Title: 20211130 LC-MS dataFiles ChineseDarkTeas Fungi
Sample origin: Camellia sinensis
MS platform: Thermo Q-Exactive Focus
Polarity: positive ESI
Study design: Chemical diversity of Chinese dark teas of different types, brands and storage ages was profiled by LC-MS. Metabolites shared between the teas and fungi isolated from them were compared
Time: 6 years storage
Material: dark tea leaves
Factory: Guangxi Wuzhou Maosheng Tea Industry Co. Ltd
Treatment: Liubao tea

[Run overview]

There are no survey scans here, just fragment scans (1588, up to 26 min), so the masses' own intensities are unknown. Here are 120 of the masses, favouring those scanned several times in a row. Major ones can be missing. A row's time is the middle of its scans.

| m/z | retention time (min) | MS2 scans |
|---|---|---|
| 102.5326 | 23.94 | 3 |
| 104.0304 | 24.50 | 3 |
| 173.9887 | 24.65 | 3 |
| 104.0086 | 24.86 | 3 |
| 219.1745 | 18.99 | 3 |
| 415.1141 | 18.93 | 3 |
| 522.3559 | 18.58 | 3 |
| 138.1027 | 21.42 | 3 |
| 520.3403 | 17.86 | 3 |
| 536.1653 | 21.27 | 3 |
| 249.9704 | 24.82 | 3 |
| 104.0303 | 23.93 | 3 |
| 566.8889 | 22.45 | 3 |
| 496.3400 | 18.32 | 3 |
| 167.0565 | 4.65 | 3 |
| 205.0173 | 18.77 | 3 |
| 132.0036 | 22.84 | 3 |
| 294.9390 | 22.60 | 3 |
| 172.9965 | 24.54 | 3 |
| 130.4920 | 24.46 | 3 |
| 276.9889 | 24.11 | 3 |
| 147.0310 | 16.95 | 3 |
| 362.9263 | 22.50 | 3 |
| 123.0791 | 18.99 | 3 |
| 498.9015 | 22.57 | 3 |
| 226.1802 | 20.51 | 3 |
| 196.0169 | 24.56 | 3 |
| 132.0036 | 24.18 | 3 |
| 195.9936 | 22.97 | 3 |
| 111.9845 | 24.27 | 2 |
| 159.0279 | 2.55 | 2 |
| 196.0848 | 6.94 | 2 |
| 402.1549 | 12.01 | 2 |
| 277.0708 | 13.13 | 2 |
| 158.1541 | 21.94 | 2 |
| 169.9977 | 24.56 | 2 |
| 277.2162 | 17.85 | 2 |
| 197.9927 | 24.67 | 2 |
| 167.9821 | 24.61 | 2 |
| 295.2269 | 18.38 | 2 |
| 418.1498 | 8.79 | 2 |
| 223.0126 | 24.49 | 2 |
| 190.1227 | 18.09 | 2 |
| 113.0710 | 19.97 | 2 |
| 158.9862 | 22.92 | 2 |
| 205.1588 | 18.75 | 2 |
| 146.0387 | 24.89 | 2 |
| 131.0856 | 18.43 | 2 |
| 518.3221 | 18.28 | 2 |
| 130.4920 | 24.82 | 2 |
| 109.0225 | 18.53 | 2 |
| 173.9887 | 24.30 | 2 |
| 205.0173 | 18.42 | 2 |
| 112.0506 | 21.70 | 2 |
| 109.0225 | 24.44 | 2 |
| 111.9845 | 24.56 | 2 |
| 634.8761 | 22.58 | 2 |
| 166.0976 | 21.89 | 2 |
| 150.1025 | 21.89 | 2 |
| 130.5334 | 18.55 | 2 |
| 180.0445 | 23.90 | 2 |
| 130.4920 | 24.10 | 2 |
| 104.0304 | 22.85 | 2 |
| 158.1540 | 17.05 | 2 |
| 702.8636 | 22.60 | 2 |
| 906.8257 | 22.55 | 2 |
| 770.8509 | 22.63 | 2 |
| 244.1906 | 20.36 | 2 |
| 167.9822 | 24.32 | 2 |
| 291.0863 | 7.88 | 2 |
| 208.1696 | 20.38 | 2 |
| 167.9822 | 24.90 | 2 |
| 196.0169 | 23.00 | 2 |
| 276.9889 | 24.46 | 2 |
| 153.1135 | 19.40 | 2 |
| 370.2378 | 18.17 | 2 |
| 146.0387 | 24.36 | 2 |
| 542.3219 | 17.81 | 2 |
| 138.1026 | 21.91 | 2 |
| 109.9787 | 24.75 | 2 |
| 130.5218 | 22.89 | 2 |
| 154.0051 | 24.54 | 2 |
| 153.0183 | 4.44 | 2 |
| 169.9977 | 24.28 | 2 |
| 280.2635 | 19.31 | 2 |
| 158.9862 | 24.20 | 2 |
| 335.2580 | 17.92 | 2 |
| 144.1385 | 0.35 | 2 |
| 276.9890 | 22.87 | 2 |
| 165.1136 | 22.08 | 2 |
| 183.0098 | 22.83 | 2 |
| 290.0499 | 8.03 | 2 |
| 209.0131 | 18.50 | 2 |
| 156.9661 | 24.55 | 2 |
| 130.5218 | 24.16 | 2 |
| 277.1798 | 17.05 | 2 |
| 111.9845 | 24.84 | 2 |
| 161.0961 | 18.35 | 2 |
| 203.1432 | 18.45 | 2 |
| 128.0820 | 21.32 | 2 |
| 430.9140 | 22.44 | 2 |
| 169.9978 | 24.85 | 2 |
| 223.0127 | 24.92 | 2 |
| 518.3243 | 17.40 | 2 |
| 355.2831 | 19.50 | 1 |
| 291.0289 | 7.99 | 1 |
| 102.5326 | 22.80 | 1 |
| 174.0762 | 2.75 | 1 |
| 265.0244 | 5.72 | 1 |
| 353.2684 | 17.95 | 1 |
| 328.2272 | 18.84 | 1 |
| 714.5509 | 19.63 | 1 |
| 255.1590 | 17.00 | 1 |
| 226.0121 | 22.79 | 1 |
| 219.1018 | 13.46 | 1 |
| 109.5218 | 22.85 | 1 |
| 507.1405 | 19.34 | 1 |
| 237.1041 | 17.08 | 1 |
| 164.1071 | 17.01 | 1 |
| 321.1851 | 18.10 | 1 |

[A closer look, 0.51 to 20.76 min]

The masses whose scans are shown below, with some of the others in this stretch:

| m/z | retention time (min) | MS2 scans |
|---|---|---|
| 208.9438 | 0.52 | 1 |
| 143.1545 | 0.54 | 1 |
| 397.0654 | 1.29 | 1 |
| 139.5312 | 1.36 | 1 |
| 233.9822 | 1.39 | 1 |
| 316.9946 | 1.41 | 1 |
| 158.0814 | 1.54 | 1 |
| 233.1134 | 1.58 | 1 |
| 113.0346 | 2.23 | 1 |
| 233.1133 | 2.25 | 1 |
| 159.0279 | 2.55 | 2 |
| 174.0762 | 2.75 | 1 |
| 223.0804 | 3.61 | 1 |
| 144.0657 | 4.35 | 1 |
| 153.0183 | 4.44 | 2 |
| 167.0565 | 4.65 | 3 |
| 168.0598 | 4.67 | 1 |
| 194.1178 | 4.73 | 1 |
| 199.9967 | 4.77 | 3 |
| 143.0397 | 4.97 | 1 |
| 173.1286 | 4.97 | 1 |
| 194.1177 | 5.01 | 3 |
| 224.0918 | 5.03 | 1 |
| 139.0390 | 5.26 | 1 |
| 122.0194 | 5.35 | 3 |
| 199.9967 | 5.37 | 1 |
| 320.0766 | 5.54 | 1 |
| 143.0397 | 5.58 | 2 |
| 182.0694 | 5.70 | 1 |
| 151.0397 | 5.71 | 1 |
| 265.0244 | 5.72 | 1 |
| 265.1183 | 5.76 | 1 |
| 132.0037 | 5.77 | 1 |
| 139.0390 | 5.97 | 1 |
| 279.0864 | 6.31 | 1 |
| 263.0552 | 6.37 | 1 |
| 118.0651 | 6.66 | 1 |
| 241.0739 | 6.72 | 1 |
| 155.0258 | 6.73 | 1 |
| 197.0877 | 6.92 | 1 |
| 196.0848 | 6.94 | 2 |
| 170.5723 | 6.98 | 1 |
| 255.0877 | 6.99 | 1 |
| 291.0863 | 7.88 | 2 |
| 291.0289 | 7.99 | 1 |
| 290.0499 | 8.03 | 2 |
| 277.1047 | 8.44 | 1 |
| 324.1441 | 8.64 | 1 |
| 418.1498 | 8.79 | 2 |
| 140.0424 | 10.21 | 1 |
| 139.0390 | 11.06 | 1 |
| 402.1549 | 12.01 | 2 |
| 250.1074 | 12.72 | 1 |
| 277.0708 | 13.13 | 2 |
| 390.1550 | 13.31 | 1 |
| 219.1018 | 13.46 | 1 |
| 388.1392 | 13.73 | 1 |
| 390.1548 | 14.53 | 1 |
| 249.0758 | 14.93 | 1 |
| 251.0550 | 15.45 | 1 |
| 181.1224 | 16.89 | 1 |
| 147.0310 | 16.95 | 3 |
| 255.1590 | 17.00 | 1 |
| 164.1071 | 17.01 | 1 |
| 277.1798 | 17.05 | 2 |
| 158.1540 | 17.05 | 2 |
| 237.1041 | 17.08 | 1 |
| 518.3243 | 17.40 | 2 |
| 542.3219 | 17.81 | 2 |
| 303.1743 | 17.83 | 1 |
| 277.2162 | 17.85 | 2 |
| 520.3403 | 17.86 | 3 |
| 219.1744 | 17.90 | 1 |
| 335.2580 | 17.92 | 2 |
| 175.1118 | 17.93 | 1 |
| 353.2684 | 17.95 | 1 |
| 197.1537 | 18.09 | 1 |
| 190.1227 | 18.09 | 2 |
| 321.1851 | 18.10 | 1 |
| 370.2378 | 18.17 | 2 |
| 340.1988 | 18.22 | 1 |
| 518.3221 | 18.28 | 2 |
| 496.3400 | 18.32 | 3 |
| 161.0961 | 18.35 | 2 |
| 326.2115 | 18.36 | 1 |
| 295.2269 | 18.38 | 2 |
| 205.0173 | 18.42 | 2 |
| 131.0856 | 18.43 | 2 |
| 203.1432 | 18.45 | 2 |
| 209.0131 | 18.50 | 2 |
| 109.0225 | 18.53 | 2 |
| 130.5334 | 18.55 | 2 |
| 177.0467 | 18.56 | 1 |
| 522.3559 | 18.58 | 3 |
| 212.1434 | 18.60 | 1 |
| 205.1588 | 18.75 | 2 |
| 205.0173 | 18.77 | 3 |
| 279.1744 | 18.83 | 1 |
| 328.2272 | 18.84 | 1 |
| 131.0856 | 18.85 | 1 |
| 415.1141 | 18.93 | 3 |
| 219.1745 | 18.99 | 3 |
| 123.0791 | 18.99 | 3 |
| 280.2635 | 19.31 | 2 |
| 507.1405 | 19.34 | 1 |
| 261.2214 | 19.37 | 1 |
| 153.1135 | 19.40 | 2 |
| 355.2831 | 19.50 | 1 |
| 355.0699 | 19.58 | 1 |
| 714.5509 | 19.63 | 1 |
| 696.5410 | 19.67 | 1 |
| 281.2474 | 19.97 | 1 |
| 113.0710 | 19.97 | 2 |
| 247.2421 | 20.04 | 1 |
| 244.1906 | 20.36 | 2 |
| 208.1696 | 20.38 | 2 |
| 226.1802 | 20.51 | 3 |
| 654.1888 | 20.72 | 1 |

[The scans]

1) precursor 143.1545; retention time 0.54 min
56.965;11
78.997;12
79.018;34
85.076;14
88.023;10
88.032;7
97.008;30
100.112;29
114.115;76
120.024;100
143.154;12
Ion formula probably C8H19N2+. Another ion of the same compound would help confirm this. Some main peaks are unassigned, so the spectrum may be mixed.

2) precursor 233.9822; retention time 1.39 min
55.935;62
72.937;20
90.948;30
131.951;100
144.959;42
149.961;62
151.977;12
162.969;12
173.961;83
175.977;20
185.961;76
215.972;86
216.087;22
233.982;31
Likely inorganic or metal-containing ion. Confidence 0.80.

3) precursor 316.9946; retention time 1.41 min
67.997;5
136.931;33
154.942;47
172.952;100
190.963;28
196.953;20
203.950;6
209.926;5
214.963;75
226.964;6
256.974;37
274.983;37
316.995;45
Likely inorganic or metal-containing ion. Confidence 0.80.

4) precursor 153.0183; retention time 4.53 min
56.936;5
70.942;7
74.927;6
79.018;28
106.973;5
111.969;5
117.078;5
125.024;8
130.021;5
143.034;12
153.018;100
Losses from the precursor: CO to 125.024, C2H2O3 to 79.018. The ion is C7H5O4+. A better scan would help confirm this.

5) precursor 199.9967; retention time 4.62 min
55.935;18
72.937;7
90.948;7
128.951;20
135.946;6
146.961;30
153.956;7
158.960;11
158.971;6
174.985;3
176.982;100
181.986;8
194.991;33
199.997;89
Likely inorganic or metal-containing ion. Confidence 0.80.

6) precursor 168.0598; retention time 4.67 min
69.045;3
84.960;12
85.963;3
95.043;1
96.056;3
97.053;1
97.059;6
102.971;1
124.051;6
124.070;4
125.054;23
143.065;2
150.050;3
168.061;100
Losses from the precursor: H2O to 150.050, HNCO to 125.054, CO2 to 124.070. The ion is C6H7N4O2+. What was isolated is the M+1 isotope of that ion.

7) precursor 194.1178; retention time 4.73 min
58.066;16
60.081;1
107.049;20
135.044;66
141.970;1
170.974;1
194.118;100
Losses from the precursor: C3H9N to 135.044. Peaks explained: 135.044 C8H7O2+, 107.049 C7H7O+, 58.066 C3H8N+. Likely formula C11H16NO2 ([M]+, ion C11H16NO2+). Confidence 0.88.
Possible structures for C11H16NO2 [M]+ (probability):
  (4-carboxyphenyl)methyl-trimethylazanium, C[N+](C)(C)Cc1ccc(C(=O)O)cc1: 0.52
  (3-carboxyphenyl)methyl-trimethylazanium, C[N+](C)(C)Cc1cccc(C(=O)O)c1: 0.06
  none of these: 0.42

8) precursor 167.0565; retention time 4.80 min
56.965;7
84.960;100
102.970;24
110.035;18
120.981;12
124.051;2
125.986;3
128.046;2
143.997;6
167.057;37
Ion formula probably C6H7N4O2+. Some main peaks are unassigned, so the spectrum may be mixed.

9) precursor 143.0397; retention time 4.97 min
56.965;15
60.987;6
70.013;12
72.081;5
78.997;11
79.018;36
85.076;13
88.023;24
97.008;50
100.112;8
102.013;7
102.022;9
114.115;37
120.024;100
No confident formula. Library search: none.

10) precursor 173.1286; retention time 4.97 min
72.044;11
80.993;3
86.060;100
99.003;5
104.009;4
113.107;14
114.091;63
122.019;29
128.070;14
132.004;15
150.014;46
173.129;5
Losses from the precursor: C2H7N to 128.070, C2H4O2 to 113.107. Fragments: 114.091 C6H12NO+, 113.107 C6H13N2+, 86.060 C4H8NO+. [M+H]+ of C8H16N2O2; best candidate, uncertain: 4-acetamido-N,N-dimethylbutanamide, CC(=O)NCCCC(=O)N(C)C. Confidence 0.50. Class: Carboxylic acids and derivatives.
Possible structures for C8H16N2O2 [M+H]+ (probability):
  4-acetamido-N,N-dimethylbutanamide, CC(=O)NCCCC(=O)N(C)C: 0.50
  CCNC(=O)CCCNC(C)=O (in silico): 0.08
  none of these: 0.42

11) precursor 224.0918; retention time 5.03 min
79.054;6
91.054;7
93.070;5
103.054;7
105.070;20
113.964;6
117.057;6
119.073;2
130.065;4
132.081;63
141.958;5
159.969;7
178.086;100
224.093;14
Losses from the precursor: CH2O2 to 178.086. Assigned product ions: 178.086 C10H12NO2+, 132.081 C9H10N+, 105.070 C8H9+. [M+H]+ of C11H13NO4; best candidate, uncertain: 2-(carboxymethylamino)-3-phenylpropanoic acid, O=C(O)CNC(Cc1ccccc1)C(=O)O. Confidence 0.51.
Possible structures for C11H13NO4 [M+H]+ (probability):
  2-(carboxymethylamino)-3-phenylpropanoic acid, O=C(O)CNC(Cc1ccccc1)C(=O)O: 0.51
  none of these: 0.49

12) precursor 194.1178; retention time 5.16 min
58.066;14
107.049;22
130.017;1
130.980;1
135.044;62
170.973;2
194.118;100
Losses from the precursor: C3H9N to 135.044. Peaks explained: 135.044 C8H7O2+, 107.049 C7H7O+, 58.066 C3H8N+. Likely formula C11H16NO2 ([M]+, ion C11H16NO2+). Confidence 0.88.
Possible structures for C11H16NO2 [M]+ (probability):
  (4-carboxyphenyl)methyl-trimethylazanium, C[N+](C)(C)Cc1ccc(C(=O)O)cc1: 0.52
  (3-carboxyphenyl)methyl-trimethylazanium, C[N+](C)(C)Cc1cccc(C(=O)O)c1: 0.06
  none of these: 0.42

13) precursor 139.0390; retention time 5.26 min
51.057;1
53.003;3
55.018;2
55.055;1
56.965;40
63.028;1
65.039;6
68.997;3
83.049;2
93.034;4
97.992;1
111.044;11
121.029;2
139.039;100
Losses from the precursor: CO to 111.044, C2H2O3 to 65.039. Assigned ions: 111.044 C6H7O2+, 93.034 C6H5O+, 68.997 C3HO2+, 65.039 C5H5+. Likely formula C7H6O3 ([M+H]+, ion C7H7O3+).

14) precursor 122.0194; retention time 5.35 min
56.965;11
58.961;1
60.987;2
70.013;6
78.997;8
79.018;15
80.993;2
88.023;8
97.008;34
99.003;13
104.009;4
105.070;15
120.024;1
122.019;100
Losses from the precursor: H2O to 104.009. No confident formula. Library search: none.

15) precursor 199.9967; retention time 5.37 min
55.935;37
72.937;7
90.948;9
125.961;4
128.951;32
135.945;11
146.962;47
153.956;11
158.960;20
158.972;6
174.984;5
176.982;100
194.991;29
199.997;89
Likely inorganic or metal-containing ion. Confidence 0.80.

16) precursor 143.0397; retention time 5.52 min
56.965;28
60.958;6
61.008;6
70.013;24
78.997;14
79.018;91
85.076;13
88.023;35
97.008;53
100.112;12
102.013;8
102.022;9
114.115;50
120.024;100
No confident formula. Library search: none.

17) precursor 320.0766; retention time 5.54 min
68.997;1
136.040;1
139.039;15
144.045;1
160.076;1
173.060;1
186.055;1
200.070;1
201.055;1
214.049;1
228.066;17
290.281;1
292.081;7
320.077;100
Losses from the precursor: CO to 292.081. Peaks explained: 228.066 C13H10NO3+, 201.055 C12H9O3+, 139.039 C7H7O3+, 136.040 C7H6NO2+. Ion formula probably C15H14NO7+. Confidence 0.85.

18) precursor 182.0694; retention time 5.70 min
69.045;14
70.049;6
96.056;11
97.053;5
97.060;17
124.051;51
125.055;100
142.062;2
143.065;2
By mass alone: 124.051 C5H6N3O+, 96.056 C4H6N3+, 69.045 C3H5N2+. No confident formula. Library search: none.

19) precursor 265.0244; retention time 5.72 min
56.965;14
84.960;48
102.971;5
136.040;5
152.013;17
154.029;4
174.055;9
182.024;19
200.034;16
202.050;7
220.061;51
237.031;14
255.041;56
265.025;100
Reads as calcium adduct ion (CaC8H9N4O4+). Confidence 0.63.

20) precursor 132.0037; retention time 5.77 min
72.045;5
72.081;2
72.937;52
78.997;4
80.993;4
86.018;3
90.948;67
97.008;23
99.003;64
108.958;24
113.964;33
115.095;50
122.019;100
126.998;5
Likely inorganic or metal-containing ion. Confidence 0.80.

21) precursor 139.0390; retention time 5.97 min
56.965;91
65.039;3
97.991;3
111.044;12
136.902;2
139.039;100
Losses from the precursor: CO to 111.044. Ion formula probably C7H7O3+.

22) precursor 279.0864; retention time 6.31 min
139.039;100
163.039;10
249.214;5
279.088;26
Fragment formulas: 163.039 C9H7O3+, 139.039 C7H7O3+. Ion formula probably C14H15O6+. Confidence 0.88.

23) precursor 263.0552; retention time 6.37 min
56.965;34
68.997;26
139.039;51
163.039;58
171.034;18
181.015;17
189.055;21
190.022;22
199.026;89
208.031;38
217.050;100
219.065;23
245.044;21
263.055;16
Losses from the precursor: H2O to 245.044, CO2 to 219.065, CH2O2 to 217.050, C2H2O3 to 189.055. Fragments: 217.050 C12H9O4+, 163.039 C9H7O3+. Likely formula C13H10O6 ([M+H]+, ion C13H11O6+). Confidence 0.71.

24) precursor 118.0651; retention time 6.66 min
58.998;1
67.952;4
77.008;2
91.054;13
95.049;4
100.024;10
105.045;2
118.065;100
Losses from the precursor: HCN to 91.054. Ion formula probably C8H8N+.

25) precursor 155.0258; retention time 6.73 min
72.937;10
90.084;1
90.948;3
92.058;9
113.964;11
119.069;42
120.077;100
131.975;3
Ion formula probably C8H8ClO+. Possibly formed in the source. Some main peaks are unassigned, so the spectrum may be mixed.

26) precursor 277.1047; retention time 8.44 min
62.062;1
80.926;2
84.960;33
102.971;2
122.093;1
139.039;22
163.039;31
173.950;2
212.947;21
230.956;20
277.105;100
Likely inorganic or metal-containing ion. Confidence 0.80.

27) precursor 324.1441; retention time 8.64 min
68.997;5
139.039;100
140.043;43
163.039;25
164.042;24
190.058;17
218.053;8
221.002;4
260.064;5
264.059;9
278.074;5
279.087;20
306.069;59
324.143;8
Losses from the precursor: C2H7N to 279.087. By mass alone: 139.039 C7H7O3+. No confident formula. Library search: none.

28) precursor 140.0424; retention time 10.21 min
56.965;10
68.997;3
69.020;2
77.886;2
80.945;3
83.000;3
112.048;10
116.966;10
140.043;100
Losses from the precursor: CO to 112.048. The ion is C7H7O3+. What was isolated is the M+1 isotope of that ion.

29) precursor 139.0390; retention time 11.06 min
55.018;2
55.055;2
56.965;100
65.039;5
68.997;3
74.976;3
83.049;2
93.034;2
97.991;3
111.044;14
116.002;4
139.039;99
Losses from the precursor: CO to 111.044. Fragments: 111.044 C6H7O2+, 65.039 C5H5+. Likely formula C7H6O3 ([M+H]+, ion C7H7O3+).

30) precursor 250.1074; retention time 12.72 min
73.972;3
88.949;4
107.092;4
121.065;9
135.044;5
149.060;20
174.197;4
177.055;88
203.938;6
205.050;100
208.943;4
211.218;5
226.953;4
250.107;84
Fragment formulas: 205.050 C11H9O4+, 177.055 C10H9O3+, 149.060 C9H9O2+. Ion formula probably C13H16NO4+. Confidence 0.83.

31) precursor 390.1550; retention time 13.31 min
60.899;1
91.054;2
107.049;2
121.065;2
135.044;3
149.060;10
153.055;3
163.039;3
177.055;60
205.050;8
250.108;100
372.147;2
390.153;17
Assigned product ions: 250.108 C13H16NO4+, 177.055 C10H9O3+, 149.060 C9H9O2+. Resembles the [M+H]+ spectrum of Puerins I-IV (CCN1C(=O)CCC1c1c(O)cc(O)c2c1OC(c1ccc(O)c(O)c1)C(O)C2, m/z 402.1547); the precursor differs by -C. 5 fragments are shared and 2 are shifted. Likely C20H23NO7, observed as [M+H]+. Treat the relationship as a lead only.

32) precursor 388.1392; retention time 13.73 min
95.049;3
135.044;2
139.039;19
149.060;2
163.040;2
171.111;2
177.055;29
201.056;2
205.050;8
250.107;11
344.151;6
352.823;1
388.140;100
Assigned ions: 250.107 C13H16NO4+, 177.055 C10H9O3+, 139.039 C7H7O3+. The ion is C20H22NO7+. Confidence 0.99.

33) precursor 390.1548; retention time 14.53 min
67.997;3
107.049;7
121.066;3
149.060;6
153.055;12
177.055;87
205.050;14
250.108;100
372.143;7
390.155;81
Peaks explained: 250.108 C13H16NO4+, 177.055 C10H9O3+. Likely formula C20H23NO7 ([M+H]+, ion C20H24NO7+). Confidence 0.88.

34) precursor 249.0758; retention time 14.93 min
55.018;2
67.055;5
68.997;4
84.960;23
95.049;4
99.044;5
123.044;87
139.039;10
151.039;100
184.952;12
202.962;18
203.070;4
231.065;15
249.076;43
Assigned product ions: 231.065 C13H11O4+, 151.039 C8H7O3+, 123.044 C7H7O2+. Likely formula C13H12O5 ([M+H]+, ion C13H13O5+). Confidence 0.96.
Possible structures for C13H12O5 [M+H]+ (probability):
  xanthocerin, CC1=CC(=O)OC2Cc3c(O)cc(O)cc3OC12: 0.06
  2-[(3,5-dihydroxyphenyl)methyl]benzene-1,3,5-triol, Oc1cc(O)cc(Cc2c(O)cc(O)cc2O)c1: 0.05
  none of these: 0.89

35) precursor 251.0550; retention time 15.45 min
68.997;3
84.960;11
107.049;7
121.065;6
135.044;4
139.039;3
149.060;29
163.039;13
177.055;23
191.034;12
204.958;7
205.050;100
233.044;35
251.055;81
Peaks explained: 233.044 C12H9O5+, 205.050 C11H9O4+, 191.034 C10H7O4+, 177.055 C10H9O3+, 163.039 C9H7O3+, 149.060 C9H9O2+. Likely formula C12H10O6 ([M+H]+, ion C12H11O6+). Confidence 0.97.

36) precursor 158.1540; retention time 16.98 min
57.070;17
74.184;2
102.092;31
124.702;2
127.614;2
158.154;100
Losses from the precursor: C4H8 to 102.092. Peaks explained: 102.092 C5H12NO+, 57.070 C4H9+. Likely formula C9H19NO ([M+H]+, ion C9H20NO+). Confidence 0.98.

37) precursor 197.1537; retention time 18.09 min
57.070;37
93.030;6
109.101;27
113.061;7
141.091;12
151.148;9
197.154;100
Losses from the precursor: CH2O2 to 151.148, C4H8 to 141.091. Assigned ions: 151.148 C11H19+, 141.091 C8H13O2+, 109.101 C8H13+, 57.070 C4H9+. Likely formula C12H20O2 ([M+H]+, ion C12H21O2+). Confidence 0.74.

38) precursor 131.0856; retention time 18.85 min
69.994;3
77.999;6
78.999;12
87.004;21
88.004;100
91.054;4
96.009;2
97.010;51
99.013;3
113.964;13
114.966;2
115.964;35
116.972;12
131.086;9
The ion is C10H11+. Possibly formed in the source. Some main peaks are unassigned, so the spectrum may be mixed.

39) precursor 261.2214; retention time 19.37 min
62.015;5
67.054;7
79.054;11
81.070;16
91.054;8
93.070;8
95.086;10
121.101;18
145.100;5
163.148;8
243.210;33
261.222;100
Fragments: 121.101 C9H13+, 95.086 C7H11+, 81.070 C6H9+, 79.054 C6H7+. The ion is C18H29O+. Confidence 1.00.

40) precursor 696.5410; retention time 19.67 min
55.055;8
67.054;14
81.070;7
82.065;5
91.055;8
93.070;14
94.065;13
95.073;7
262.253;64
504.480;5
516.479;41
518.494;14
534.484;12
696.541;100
Losses from the precursor: C6H12O6 to 516.479. Peaks explained: 516.479 C34H62NO2+, 262.253 C18H32N+, 93.070 C7H9+. A weak lead: HexCer 34:3;O2, C40H73NO8, [M+H]+. Confidence 0.56.

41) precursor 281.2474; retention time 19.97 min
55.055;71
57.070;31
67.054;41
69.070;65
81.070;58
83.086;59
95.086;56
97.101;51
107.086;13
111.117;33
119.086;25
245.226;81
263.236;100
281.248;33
Losses from the precursor: H2O to 263.236, 2 H2O to 245.226. Assigned ions: 245.226 C18H29+, 55.055 C4H7+. The ion is C18H33O2+. Confidence 1.00.

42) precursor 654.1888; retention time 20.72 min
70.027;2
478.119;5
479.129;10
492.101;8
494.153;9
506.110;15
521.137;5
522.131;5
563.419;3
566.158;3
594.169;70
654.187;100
Losses from the precursor: C2H4O2 to 594.169. Formula candidates: C33H33N3NaO8S+ 0.26. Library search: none.

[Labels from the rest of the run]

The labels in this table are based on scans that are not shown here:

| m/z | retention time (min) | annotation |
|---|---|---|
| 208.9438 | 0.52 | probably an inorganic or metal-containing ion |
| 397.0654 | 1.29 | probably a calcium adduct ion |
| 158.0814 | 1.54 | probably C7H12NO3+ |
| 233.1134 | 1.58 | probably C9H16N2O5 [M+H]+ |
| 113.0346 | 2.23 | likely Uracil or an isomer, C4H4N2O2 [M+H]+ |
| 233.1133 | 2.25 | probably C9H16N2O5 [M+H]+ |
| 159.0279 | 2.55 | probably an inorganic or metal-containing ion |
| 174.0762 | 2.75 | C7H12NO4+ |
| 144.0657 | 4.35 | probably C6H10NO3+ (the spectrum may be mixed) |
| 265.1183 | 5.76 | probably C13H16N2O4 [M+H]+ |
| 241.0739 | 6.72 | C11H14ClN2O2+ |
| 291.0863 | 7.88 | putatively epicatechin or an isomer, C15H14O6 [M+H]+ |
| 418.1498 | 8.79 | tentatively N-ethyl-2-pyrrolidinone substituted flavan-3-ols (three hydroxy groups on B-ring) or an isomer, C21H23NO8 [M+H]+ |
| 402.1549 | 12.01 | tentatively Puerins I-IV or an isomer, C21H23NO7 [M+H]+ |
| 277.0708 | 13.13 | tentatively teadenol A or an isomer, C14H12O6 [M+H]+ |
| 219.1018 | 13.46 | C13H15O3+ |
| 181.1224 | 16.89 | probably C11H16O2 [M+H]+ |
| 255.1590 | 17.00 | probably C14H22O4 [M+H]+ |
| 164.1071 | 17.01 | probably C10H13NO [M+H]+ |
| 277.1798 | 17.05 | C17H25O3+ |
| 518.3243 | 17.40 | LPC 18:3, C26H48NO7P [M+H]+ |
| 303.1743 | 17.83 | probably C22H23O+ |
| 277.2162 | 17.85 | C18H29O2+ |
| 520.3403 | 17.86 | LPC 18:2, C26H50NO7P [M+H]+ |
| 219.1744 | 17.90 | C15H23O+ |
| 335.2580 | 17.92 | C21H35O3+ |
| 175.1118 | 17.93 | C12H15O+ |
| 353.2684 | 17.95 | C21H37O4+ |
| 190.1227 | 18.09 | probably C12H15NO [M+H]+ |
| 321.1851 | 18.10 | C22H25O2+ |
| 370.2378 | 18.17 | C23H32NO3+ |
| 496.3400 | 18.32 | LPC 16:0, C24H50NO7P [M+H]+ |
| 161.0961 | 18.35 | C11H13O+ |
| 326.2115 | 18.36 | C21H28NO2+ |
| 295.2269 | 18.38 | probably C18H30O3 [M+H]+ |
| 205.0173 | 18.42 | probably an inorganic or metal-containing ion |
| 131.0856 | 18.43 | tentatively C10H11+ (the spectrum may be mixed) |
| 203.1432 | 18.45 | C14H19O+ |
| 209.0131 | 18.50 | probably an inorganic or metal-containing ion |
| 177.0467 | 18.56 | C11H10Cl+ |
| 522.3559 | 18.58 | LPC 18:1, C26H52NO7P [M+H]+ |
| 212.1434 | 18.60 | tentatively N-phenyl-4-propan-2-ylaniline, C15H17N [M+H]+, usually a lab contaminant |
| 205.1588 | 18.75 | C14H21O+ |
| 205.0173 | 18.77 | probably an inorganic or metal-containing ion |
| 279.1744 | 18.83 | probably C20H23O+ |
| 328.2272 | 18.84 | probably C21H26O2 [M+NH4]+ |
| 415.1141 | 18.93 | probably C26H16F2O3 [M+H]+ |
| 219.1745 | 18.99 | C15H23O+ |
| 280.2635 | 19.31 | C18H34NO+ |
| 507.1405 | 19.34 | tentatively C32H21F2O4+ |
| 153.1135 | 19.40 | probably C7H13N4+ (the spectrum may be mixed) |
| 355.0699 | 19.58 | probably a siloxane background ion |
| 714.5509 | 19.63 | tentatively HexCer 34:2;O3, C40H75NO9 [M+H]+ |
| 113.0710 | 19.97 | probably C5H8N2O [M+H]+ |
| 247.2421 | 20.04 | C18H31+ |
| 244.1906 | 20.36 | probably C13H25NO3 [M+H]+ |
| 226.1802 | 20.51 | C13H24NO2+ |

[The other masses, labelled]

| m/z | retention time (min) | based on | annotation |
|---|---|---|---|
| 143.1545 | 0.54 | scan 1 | tentatively C8H19N2+ (the spectrum may be mixed) |
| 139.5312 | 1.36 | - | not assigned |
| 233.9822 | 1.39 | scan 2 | probably an inorganic or metal-containing ion |
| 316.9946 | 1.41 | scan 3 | probably an inorganic or metal-containing ion |
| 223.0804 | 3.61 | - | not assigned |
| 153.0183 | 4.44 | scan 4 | probably C7H5O4+ |
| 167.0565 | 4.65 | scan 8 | tentatively C6H7N4O2+ (the spectrum may be mixed) |
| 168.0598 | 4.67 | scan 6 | perhaps an isotope peak of C6H7N4O2+ |
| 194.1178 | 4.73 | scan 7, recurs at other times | probably C11H16NO2 [M]+ (perhaps background, or a peak's tail) |
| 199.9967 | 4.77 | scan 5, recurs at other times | probably an inorganic or metal-containing ion (perhaps background, or a peak's tail) |
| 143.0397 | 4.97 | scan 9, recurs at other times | not assigned (perhaps background, or a peak's tail) |
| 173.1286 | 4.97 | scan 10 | tentatively 4-acetamido-N,N-dimethylbutanamide, C8H16N2O2 [M+H]+ |
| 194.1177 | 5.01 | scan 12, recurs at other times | probably C11H16NO2 [M]+ (perhaps background, or a peak's tail) |
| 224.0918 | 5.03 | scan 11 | tentatively 2-(carboxymethylamino)-3-phenylpropanoic acid, C11H13NO4 [M+H]+ |
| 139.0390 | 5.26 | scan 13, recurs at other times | probably C7H6O3 [M+H]+ (perhaps background, or a peak's tail) |
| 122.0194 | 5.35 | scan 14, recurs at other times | not assigned (perhaps background, or a peak's tail) |
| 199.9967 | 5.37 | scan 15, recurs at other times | probably an inorganic or metal-containing ion (perhaps background, or a peak's tail) |
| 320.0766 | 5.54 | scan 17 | tentatively C15H14NO7+ |
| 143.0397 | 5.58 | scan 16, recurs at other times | not assigned (perhaps background, or a peak's tail) |
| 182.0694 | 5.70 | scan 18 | not assigned |
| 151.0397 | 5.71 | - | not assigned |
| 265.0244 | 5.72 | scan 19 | probably a calcium adduct ion |
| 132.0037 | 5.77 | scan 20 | probably an inorganic or metal-containing ion |
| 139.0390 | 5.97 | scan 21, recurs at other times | tentatively C7H7O3+ (perhaps background, or a peak's tail) |
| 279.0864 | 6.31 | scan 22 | tentatively C14H15O6+ |
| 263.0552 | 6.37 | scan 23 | probably C13H10O6 [M+H]+ |
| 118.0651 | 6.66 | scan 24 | tentatively C8H8N+ |
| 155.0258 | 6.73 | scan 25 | tentatively C8H8ClO+ (the spectrum may be mixed) |
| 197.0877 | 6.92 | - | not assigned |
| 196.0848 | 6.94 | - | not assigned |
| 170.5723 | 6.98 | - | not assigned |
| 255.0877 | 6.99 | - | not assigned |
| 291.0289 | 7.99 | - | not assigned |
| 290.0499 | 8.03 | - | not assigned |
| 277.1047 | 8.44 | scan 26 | probably an inorganic or metal-containing ion |
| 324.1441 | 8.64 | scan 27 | not assigned |
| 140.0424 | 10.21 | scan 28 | perhaps an isotope peak of C7H7O3+ |
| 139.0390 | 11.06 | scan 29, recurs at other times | probably C7H6O3 [M+H]+ (perhaps background, or a peak's tail) |
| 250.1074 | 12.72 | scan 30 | tentatively C13H16NO4+ |
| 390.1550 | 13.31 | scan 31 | probably C20H23NO7 [M+H]+ |
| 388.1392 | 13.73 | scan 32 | C20H22NO7+ |
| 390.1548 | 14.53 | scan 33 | probably C20H23NO7 [M+H]+ |
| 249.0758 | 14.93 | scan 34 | probably C13H12O5 [M+H]+ |
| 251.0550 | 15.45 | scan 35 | probably C12H10O6 [M+H]+ |
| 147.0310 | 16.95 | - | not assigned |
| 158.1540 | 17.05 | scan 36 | probably C9H19NO [M+H]+ |
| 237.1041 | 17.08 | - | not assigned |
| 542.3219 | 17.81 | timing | probably [M+Na]+ of the molecule that gives 520.3403 (LPC 18:2) |
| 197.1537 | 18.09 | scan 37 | probably C12H20O2 [M+H]+ |
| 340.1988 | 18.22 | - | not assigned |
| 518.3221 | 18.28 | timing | probably [M+Na]+ of the molecule that gives 496.3400 (LPC 16:0) |
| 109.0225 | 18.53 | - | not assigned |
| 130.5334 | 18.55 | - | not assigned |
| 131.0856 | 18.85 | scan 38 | probably C10H11+ (the spectrum may be mixed) |
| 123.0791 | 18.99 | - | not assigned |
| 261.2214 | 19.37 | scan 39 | C18H29O+ |
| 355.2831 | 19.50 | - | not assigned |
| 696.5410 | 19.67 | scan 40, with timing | tentatively HexCer 34:3;O2, C40H73NO8 [M+H]+, though it may just be [M+H-H2O]+ of the molecule that gives 714.5509 (tentatively HexCer 34:2;O3) |
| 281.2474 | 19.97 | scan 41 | C18H33O2+ |
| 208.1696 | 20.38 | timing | probably [M+H-2H2O]+ of the molecule that gives 244.1906 (C13H25NO3) |
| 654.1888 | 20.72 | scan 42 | not assigned |

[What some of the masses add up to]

- At 17.86 min, 2 masses probably come from one molecule, LPC 18:2 (C26H50NO7P): 520.3403 [M+H]+ and 542.3219 [M+Na]+.
- At 18.32 min, 2 masses probably come from one molecule, LPC 16:0 (C24H50NO7P): 496.3400 [M+H]+ and 518.3221 [M+Na]+.
- At 20.36 min, 2 masses probably come from one molecule, C13H25NO3: 244.1906 [M+H]+ and 208.1696 [M+H-2H2O]+.